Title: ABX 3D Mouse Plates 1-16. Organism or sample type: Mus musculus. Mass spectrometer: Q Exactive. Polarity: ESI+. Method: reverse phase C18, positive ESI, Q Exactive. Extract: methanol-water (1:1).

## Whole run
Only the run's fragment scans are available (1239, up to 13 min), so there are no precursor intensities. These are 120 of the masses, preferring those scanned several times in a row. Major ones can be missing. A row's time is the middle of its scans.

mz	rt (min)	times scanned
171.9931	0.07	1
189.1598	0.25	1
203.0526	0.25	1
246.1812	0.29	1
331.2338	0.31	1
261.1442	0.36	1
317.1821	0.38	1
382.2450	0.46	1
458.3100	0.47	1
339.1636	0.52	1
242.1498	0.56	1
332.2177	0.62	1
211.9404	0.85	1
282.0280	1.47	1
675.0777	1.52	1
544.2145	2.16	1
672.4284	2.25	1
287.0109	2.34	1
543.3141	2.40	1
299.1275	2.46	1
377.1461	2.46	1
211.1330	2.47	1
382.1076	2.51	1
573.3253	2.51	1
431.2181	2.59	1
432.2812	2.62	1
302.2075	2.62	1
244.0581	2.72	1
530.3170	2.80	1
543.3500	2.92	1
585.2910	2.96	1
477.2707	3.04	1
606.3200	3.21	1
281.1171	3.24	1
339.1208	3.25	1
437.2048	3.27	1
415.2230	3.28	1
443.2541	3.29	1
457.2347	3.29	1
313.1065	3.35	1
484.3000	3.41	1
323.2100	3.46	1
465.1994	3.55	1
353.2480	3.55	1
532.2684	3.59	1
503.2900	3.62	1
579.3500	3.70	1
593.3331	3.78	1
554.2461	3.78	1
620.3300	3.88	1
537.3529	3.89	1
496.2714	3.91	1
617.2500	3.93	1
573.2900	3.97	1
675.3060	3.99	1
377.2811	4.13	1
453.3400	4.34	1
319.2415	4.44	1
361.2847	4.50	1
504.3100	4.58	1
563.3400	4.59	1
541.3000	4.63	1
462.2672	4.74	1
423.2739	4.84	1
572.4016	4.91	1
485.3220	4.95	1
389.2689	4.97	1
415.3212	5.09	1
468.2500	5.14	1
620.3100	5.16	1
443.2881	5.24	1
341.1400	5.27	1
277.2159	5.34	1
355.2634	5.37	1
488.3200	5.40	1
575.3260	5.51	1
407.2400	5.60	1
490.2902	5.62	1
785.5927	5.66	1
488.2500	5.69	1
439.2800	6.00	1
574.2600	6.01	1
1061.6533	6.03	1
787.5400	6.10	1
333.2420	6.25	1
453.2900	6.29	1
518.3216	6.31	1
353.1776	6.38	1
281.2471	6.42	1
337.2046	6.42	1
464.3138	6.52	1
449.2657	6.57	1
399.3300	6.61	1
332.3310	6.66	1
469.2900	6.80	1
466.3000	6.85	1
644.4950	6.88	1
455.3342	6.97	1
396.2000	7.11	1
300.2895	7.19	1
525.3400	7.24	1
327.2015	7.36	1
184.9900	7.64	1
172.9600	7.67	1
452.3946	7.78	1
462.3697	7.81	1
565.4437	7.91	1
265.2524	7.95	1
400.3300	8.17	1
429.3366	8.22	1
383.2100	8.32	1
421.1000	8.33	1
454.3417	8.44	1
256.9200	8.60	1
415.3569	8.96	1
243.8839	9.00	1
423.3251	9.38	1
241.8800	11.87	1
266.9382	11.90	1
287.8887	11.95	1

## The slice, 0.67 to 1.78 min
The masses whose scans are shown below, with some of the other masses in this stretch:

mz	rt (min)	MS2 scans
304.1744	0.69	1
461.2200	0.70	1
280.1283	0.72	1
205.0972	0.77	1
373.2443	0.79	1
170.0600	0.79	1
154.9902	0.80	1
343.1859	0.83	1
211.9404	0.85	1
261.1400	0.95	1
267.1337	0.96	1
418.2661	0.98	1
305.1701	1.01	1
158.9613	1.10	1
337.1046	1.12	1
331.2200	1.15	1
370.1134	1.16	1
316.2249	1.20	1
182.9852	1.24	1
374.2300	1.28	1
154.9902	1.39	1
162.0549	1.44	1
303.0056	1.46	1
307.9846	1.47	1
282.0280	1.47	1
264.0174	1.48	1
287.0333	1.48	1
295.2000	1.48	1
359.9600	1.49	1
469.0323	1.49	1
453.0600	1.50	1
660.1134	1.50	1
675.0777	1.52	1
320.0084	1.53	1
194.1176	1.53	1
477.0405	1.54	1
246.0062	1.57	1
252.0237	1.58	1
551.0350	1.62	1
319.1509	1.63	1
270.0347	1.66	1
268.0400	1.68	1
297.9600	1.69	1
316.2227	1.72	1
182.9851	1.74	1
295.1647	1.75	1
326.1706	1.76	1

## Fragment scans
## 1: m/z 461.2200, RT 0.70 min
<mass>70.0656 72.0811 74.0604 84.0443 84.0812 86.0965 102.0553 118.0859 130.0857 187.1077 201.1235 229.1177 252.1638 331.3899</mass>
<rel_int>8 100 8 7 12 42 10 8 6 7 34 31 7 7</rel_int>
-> Low-mass fragments fit 118.0859 C5H12NO2+, 102.0553 C4H8NO2+, 86.0965 C5H12N+, 84.0812 C5H10N+, 84.0443 C4H6NO+, 74.0604 C3H8NO+, 72.0811 C4H10N+, 70.0656 C4H8N+.

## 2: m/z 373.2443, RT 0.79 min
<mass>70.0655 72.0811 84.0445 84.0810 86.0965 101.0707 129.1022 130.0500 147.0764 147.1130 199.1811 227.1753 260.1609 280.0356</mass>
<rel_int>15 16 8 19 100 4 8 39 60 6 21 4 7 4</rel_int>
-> Tentatively Ile-Ile-Gln, CCC(C)C(N)C(=O)NC(C(=O)NC(CCC(N)=O)C(=O)O)C(C)CC or a related isomer (C17H32N4O5, [M+H]+).
Assigned peaks:
260.1609 C11H22N3O4+
227.1753 C12H23N2O2+
199.1811 C11H23N2O+
147.1130 C6H15N2O2+
147.0764 C5H11N2O3+
130.0500 C5H8NO3+
129.1022 C6H13N2O+
86.0965 C5H12N+
84.0810 C5H10N+
84.0445 C4H6NO+
72.0811 C4H10N+
70.0655 C4H8N+
Chance of each structure for C17H32N4O5 [M+H]+:
Ile-Ile-Gln, CCC(C)C(N)C(=O)NC(C(=O)NC(CCC(N)=O)C(=O)O)C(C)CC 12%
Ile-Leu-Gln, CCC(C)C(N)C(=O)NC(CC(C)C)C(=O)NC(CCC(N)=O)C(=O)O 4%
Leu-Leu-Gln, CC(C)CC(N)C(=O)NC(CC(C)C)C(=O)NC(CCC(N)=O)C(=O)O 3%
something else 81%

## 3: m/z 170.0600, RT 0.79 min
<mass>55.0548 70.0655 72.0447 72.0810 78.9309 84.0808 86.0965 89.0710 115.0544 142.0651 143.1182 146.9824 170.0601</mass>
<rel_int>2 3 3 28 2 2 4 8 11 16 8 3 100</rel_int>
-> The ion is C11H8NO+.

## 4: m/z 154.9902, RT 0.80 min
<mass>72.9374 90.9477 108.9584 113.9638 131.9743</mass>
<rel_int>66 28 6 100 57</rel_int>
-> Likely inorganic or metal-containing ion.

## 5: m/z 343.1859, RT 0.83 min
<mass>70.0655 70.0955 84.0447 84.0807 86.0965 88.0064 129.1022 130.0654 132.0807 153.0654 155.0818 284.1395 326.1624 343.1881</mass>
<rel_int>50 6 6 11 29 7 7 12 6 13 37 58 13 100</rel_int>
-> Ion C17H23N6O2+, likely [M+H]+ of C17H22N6O2; structure open.
Assigned peaks:
343.1881 precursor
326.1624 C17H20N5O2+ loss of NH3
284.1395 C16H18N3O2+ loss of CH5N3
155.0818 C7H11N2O2+
153.0654 C7H9N2O2+
132.0807 C9H10N+
130.0654 C9H8N+
129.1022 C6H13N2O+
86.0965 C5H12N+
84.0807 C5H10N+
84.0447 C4H6NO+
70.0655 C4H8N+
Chance of each structure for C17H22N6O2 [M+H]+:
NC(N)=NCCCC1NC(=O)C(Cc2c[nH]c3ccccc23)NC1=O 40%
something else 60%

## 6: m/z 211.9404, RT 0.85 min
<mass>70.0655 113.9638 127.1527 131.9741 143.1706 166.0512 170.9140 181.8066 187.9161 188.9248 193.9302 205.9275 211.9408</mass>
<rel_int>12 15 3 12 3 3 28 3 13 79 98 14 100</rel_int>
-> Likely inorganic or metal-containing ion.

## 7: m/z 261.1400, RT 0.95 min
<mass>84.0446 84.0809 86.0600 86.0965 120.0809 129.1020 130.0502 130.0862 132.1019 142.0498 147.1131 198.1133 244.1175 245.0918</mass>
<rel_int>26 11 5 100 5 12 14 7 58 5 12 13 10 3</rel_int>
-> Low-mass fragments fit 147.1131 C6H15N2O2+, 86.0965 C5H12N+, 84.0809 C5H10N+, 84.0446 C4H6NO+.

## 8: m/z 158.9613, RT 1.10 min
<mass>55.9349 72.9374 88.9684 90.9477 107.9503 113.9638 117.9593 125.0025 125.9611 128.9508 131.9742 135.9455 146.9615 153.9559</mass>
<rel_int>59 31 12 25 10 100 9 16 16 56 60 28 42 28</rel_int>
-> Likely salt cluster ion.

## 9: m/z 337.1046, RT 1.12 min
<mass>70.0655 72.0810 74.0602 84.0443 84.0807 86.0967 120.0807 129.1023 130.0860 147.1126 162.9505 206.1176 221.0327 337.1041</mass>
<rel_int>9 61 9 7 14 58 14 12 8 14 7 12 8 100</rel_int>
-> Low-mass fragments fit 147.1126 C6H15N2O2+, 129.1023 C6H13N2O+, 120.0807 C8H10N+, 86.0967 C5H12N+, 84.0807 C5H10N+, 84.0443 C4H6NO+, 74.0602 C3H8NO+, 72.0810 C4H10N+, 70.0655 C4H8N+.

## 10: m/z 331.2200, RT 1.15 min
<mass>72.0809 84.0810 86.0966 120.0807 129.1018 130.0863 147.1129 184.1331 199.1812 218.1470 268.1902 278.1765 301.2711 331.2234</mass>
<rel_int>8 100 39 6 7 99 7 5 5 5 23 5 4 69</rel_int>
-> Low-mass fragments fit 147.1129 C6H15N2O2+, 130.0863 C6H12NO2+, 120.0807 C8H10N+, 86.0966 C5H12N+, 84.0810 C5H10N+, 72.0809 C4H10N+.

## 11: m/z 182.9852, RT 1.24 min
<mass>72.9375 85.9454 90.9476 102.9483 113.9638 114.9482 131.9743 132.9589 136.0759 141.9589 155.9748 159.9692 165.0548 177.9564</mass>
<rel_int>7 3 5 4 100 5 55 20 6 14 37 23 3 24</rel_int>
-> Likely inorganic or metal-containing ion.

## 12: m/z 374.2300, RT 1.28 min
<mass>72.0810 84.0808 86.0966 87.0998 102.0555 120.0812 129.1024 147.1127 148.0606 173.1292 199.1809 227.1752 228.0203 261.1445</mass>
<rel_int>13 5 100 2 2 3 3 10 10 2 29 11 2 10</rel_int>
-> Tentatively Ile-Ile-Glu, CCC(C)C(N)C(=O)NC(C(=O)NC(CCC(=O)O)C(=O)O)C(C)CC or a related isomer (C17H31N3O6, [M+H]+).
Assigned peaks:
261.1445 C11H21N2O5+
227.1752 C12H23N2O2+
199.1809 C11H23N2O+
148.0606 C5H10NO4+
147.1127 C6H15N2O2+
86.0966 C5H12N+
84.0808 C5H10N+
72.0810 C4H10N+
Chance of each structure for C17H31N3O6 [M+H]+:
Ile-Ile-Glu, CCC(C)C(N)C(=O)NC(C(=O)NC(CCC(=O)O)C(=O)O)C(C)CC 16%
Leu-Leu-Glu, CC(C)CC(N)C(=O)NC(CC(C)C)C(=O)NC(CCC(=O)O)C(=O)O 10%
Ile-Leu-Glu, CCC(C)C(N)C(=O)NC(CC(C)C)C(=O)NC(CCC(=O)O)C(=O)O 7%
Leu-Ile-Glu, CCC(C)C(NC(=O)C(N)CC(C)C)C(=O)NC(CCC(=O)O)C(=O)O 5%
something else 62%

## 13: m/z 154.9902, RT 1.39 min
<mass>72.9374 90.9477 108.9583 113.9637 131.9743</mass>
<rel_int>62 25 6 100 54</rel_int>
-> Likely inorganic or metal-containing ion.

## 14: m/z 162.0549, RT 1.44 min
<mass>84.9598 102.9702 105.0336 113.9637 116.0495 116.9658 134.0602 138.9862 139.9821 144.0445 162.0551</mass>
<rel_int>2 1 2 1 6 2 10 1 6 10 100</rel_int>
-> Ion C9H8NO2+, likely [M+H]+ of C9H7NO2; structure open.
Assigned peaks:
162.0551 precursor
144.0445 C9H6NO+ loss of H2O
134.0602 C8H8NO+ loss of CO
116.0495 C8H6N+ loss of CH2O2
105.0336 C7H5O+ loss of C2H3NO
Chance of each structure for C9H7NO2 [M+H]+:
2,4-Quinolinediol, Oc1cc(O)c2ccccc2n1 13%
2,3-dihydroisoquinoline-1,4-dione, O=C1CNC(=O)c2ccccc21 4%
quinoline-2,6-diol, Oc1ccc2nc(O)ccc2c1 3%
1,2-dihydroisoquinoline-3,4-dione, O=C1NCc2ccccc2C1=O 3%
something else 77%

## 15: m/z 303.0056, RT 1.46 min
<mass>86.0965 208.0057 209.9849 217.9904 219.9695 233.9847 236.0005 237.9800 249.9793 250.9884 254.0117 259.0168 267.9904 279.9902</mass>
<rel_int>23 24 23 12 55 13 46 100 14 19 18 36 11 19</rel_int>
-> Likely iron adduct ion: FeC12H11N2O4+.

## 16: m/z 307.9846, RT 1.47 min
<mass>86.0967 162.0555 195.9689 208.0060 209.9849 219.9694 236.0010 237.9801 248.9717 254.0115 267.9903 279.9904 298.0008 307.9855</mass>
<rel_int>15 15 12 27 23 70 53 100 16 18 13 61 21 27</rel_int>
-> Likely iron adduct ion: FeC11H10NO6+.

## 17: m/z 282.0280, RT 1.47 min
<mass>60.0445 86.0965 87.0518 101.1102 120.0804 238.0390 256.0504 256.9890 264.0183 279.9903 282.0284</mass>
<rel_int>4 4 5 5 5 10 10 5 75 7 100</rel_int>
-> Formula candidates: C8H12NO8S+, score 0.77. The first would be C8H11NO8S as [M+H]+. If C8H12NO8S+: assigned ions: 264.0183 C8H10NO7S+, 238.0390 C7H12NO6S+, 86.0965 C5H12N+, 60.0445 C2H6NO+. Losses from the precursor: H2O to 264.0183, CO2 to 238.0390.

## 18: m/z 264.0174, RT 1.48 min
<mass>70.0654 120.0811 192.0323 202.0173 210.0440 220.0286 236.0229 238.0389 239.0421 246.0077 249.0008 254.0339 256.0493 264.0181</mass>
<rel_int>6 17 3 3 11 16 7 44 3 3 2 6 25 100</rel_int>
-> Losses from the precursor: CO to 236.0229, CO2 to 220.0286. Low-mass fragments fit 70.0654 C4H8N+.

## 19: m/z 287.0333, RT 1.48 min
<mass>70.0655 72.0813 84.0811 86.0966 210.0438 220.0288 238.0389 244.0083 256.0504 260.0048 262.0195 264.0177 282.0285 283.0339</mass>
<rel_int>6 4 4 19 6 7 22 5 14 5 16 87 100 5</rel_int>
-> Low-mass fragments fit 86.0966 C5H12N+, 70.0655 C4H8N+.

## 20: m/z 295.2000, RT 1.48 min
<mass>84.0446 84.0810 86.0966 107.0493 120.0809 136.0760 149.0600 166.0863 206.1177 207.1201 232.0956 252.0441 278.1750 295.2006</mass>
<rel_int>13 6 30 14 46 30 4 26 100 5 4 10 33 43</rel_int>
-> Tentative composition C16H27N2O3+. This scan alone may not settle the call.
Assigned peaks:
295.2006 precursor
278.1750 C16H24NO3+ loss of NH3
206.1177 C12H16NO2+ loss of C4H11NO
166.0863 C9H12NO2+
136.0760 C8H10NO+
120.0809 C8H10N+
107.0493 C7H7O+
86.0966 C5H12N+
84.0810 C5H10N+
84.0446 C4H6NO+

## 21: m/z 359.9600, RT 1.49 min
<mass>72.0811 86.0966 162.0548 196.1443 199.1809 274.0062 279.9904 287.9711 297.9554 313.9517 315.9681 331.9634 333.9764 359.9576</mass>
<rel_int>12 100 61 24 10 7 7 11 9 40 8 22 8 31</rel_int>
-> Low-mass fragments fit 86.0966 C5H12N+, 72.0811 C4H10N+.

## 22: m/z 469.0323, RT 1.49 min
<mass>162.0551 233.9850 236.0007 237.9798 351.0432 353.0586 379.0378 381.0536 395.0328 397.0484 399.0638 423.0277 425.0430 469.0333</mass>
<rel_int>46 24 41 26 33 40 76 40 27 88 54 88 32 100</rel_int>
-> Formula candidates: C18H11F2N2O11+, score 0.47; C15H12F3N2O12+, score 0.20; C21H13N2O9S+, score 0.15. Losses from the precursor: CO2 to 425.0430, CH2O2 to 423.0277, C2H2O3 to 395.0328.

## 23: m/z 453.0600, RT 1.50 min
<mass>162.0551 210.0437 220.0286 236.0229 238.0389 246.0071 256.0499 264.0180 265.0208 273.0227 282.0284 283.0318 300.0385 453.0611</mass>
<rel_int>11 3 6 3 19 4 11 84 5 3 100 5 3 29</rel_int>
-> Formula candidates: C18H17N2O10S+, score 0.88. The first would be C18H16N2O10S as [M+H]+. If C18H17N2O10S+: fragment formulas: 282.0284 C8H12NO8S+, 264.0180 C8H10NO7S+, 246.0071 C8H8NO6S+, 220.0286 C7H10NO5S+, 162.0551 C9H8NO2+.

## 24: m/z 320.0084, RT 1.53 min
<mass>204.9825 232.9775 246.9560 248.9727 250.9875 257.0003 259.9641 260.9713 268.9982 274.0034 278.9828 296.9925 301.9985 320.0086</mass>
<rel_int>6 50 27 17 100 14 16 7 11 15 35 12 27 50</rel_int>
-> Formula candidates: C12H12Cl2NO5+, score 0.69. The first would be C12H11Cl2NO5 as [M+H]+. If C12H12Cl2NO5+: assigned ions: 301.9985 C12H10Cl2NO4+, 278.9828 C10H9Cl2O5+, 274.0034 C11H10Cl2NO3+, 260.9713 C10H7Cl2O4+, 250.9875 C9H9Cl2O4+, 248.9727 C9H7Cl2O4+, 246.9560 C9H5Cl2O4+, 232.9775 C9H7Cl2O3+, 204.9825 C8H7Cl2O2+. Losses from the precursor: H2O to 301.9985, CH2O2 to 274.0034.

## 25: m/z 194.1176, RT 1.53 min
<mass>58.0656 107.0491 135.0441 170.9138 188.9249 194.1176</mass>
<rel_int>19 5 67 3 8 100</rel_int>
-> [M]+ of C11H16NO2; best candidate, uncertain: (4-carboxyphenyl)methyl-trimethylazanium, C[N+](C)(C)Cc1ccc(C(=O)O)cc1.
Assigned peaks:
194.1176 precursor
135.0441 C8H7O2+ loss of C3H9N
107.0491 C7H7O+ loss of C4H9NO
58.0656 C3H8N+
Chance of each structure for C11H16NO2 [M]+:
(4-carboxyphenyl)methyl-trimethylazanium, C[N+](C)(C)Cc1ccc(C(=O)O)cc1 57%
(3-carboxyphenyl)methyl-trimethylazanium, C[N+](C)(C)Cc1cccc(C(=O)O)c1 6%
something else 37%

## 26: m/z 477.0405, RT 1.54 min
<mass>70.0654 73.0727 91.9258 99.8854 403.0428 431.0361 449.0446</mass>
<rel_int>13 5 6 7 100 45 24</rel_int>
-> Formula candidates: C19H13N2O13+, score 0.83. If C19H13N2O13+: fragments: 449.0446 C18H13N2O12+, 431.0361 C18H11N2O11+, 403.0428 C17H11N2O10+. Losses from the precursor: CH2O2 to 431.0361.

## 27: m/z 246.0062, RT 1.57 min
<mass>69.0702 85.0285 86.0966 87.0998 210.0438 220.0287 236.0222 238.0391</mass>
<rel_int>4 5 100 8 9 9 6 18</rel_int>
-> Low-mass fragments fit 85.0285 C4H5O2+.

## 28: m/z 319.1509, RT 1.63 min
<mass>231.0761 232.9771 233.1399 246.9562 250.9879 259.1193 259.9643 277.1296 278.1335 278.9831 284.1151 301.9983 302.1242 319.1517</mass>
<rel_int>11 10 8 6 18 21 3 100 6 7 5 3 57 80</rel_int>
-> Tentative composition C14H19N6O3+.
Assigned peaks:
319.1517 precursor
302.1242 C14H16N5O3+ loss of NH3
284.1151 C14H14N5O2+ loss of H2O + NH3
277.1296 C13H17N4O3+ loss of CH2N2
259.1193 C13H15N4O2+ loss of CH4N2O
233.1399 C12H17N4O+ loss of C2H2N2O2
231.0761 C12H11N2O3+ loss of C2H8N4

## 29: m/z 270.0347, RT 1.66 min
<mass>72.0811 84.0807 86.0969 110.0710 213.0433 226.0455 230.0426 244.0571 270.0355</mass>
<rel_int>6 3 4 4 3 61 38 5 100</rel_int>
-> Formula candidates: C5H14NNaO8P+, score 0.65. The first would be C5H14NO8P as [M+Na]+. If C5H14NNaO8P+: assigned ions: 230.0426 C5H13NO7P+, 226.0455 C4H14NNaO6P+, 84.0807 C5H10N+, 72.0811 C4H10N+. Losses from the precursor: CO2 to 226.0455.

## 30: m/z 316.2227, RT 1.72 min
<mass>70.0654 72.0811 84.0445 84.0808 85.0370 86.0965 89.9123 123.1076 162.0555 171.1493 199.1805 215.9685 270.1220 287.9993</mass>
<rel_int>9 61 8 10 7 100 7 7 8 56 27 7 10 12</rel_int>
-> Ion C15H30N3O4+, likely [M+H]+ of C15H29N3O4; structure open. This scan alone may not settle the call.
Assigned peaks:
199.1805 C11H23N2O+
171.1493 C9H19N2O+
162.0555 C9H8NO2+
86.0965 C5H12N+
84.0808 C5H10N+
84.0445 C4H6NO+
72.0811 C4H10N+
70.0654 C4H8N+

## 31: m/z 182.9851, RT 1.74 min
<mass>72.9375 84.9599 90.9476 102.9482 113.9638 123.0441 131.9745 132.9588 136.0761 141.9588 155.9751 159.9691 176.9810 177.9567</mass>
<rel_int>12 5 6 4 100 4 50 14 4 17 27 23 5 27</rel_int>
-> Likely inorganic or metal-containing ion.

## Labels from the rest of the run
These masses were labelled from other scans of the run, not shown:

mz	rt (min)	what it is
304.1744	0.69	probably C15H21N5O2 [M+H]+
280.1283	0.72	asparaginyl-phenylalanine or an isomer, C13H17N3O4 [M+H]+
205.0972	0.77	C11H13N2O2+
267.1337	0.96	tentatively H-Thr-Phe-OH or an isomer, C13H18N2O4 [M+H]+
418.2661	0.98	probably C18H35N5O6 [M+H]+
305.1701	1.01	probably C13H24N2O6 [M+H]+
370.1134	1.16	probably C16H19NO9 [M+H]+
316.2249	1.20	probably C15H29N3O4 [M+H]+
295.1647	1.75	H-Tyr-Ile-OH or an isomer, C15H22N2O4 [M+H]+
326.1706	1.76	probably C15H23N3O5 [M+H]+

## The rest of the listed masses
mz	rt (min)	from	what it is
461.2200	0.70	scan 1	no label
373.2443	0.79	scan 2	tentatively Ile-Ile-Gln or an isomer, C17H32N4O5 [M+H]+
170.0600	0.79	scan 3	probably C11H8NO+
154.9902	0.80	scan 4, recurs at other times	probably an inorganic or metal-containing ion (perhaps background, or a peak's tail)
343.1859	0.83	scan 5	probably C17H22N6O2 [M+H]+
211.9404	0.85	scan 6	probably an inorganic or metal-containing ion
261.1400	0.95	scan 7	no label
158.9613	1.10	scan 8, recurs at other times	probably a salt cluster ion (perhaps background, or a peak's tail)
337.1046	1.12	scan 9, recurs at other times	no label (perhaps background, or a peak's tail)
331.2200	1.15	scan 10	no label
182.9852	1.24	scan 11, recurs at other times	probably an inorganic or metal-containing ion (perhaps background, or a peak's tail)
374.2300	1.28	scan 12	tentatively Ile-Ile-Glu or an isomer, C17H31N3O6 [M+H]+
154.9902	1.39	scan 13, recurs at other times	probably an inorganic or metal-containing ion (perhaps background, or a peak's tail)
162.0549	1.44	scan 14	probably C9H7NO2 [M+H]+
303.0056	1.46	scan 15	probably an iron adduct ion
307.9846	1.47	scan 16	probably an iron adduct ion
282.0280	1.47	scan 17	no label
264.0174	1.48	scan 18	no label
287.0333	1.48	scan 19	no label
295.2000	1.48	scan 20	tentatively C16H27N2O3+
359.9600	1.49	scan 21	no label
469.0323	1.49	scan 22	no label
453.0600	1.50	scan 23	no label
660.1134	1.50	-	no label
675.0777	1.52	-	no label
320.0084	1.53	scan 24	no label
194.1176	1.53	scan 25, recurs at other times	tentatively (4-carboxyphenyl)methyl-trimethylazanium, C11H16NO2 [M]+, usually a lab contaminant (perhaps background, or a peak's tail)
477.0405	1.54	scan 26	no label
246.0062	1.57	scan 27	no label
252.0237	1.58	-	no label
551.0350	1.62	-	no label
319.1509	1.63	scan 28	tentatively C14H19N6O3+
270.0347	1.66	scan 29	no label
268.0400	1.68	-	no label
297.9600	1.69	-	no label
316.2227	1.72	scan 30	probably C15H29N3O4 [M+H]+
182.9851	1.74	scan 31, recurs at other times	probably an inorganic or metal-containing ion (perhaps background, or a peak's tail)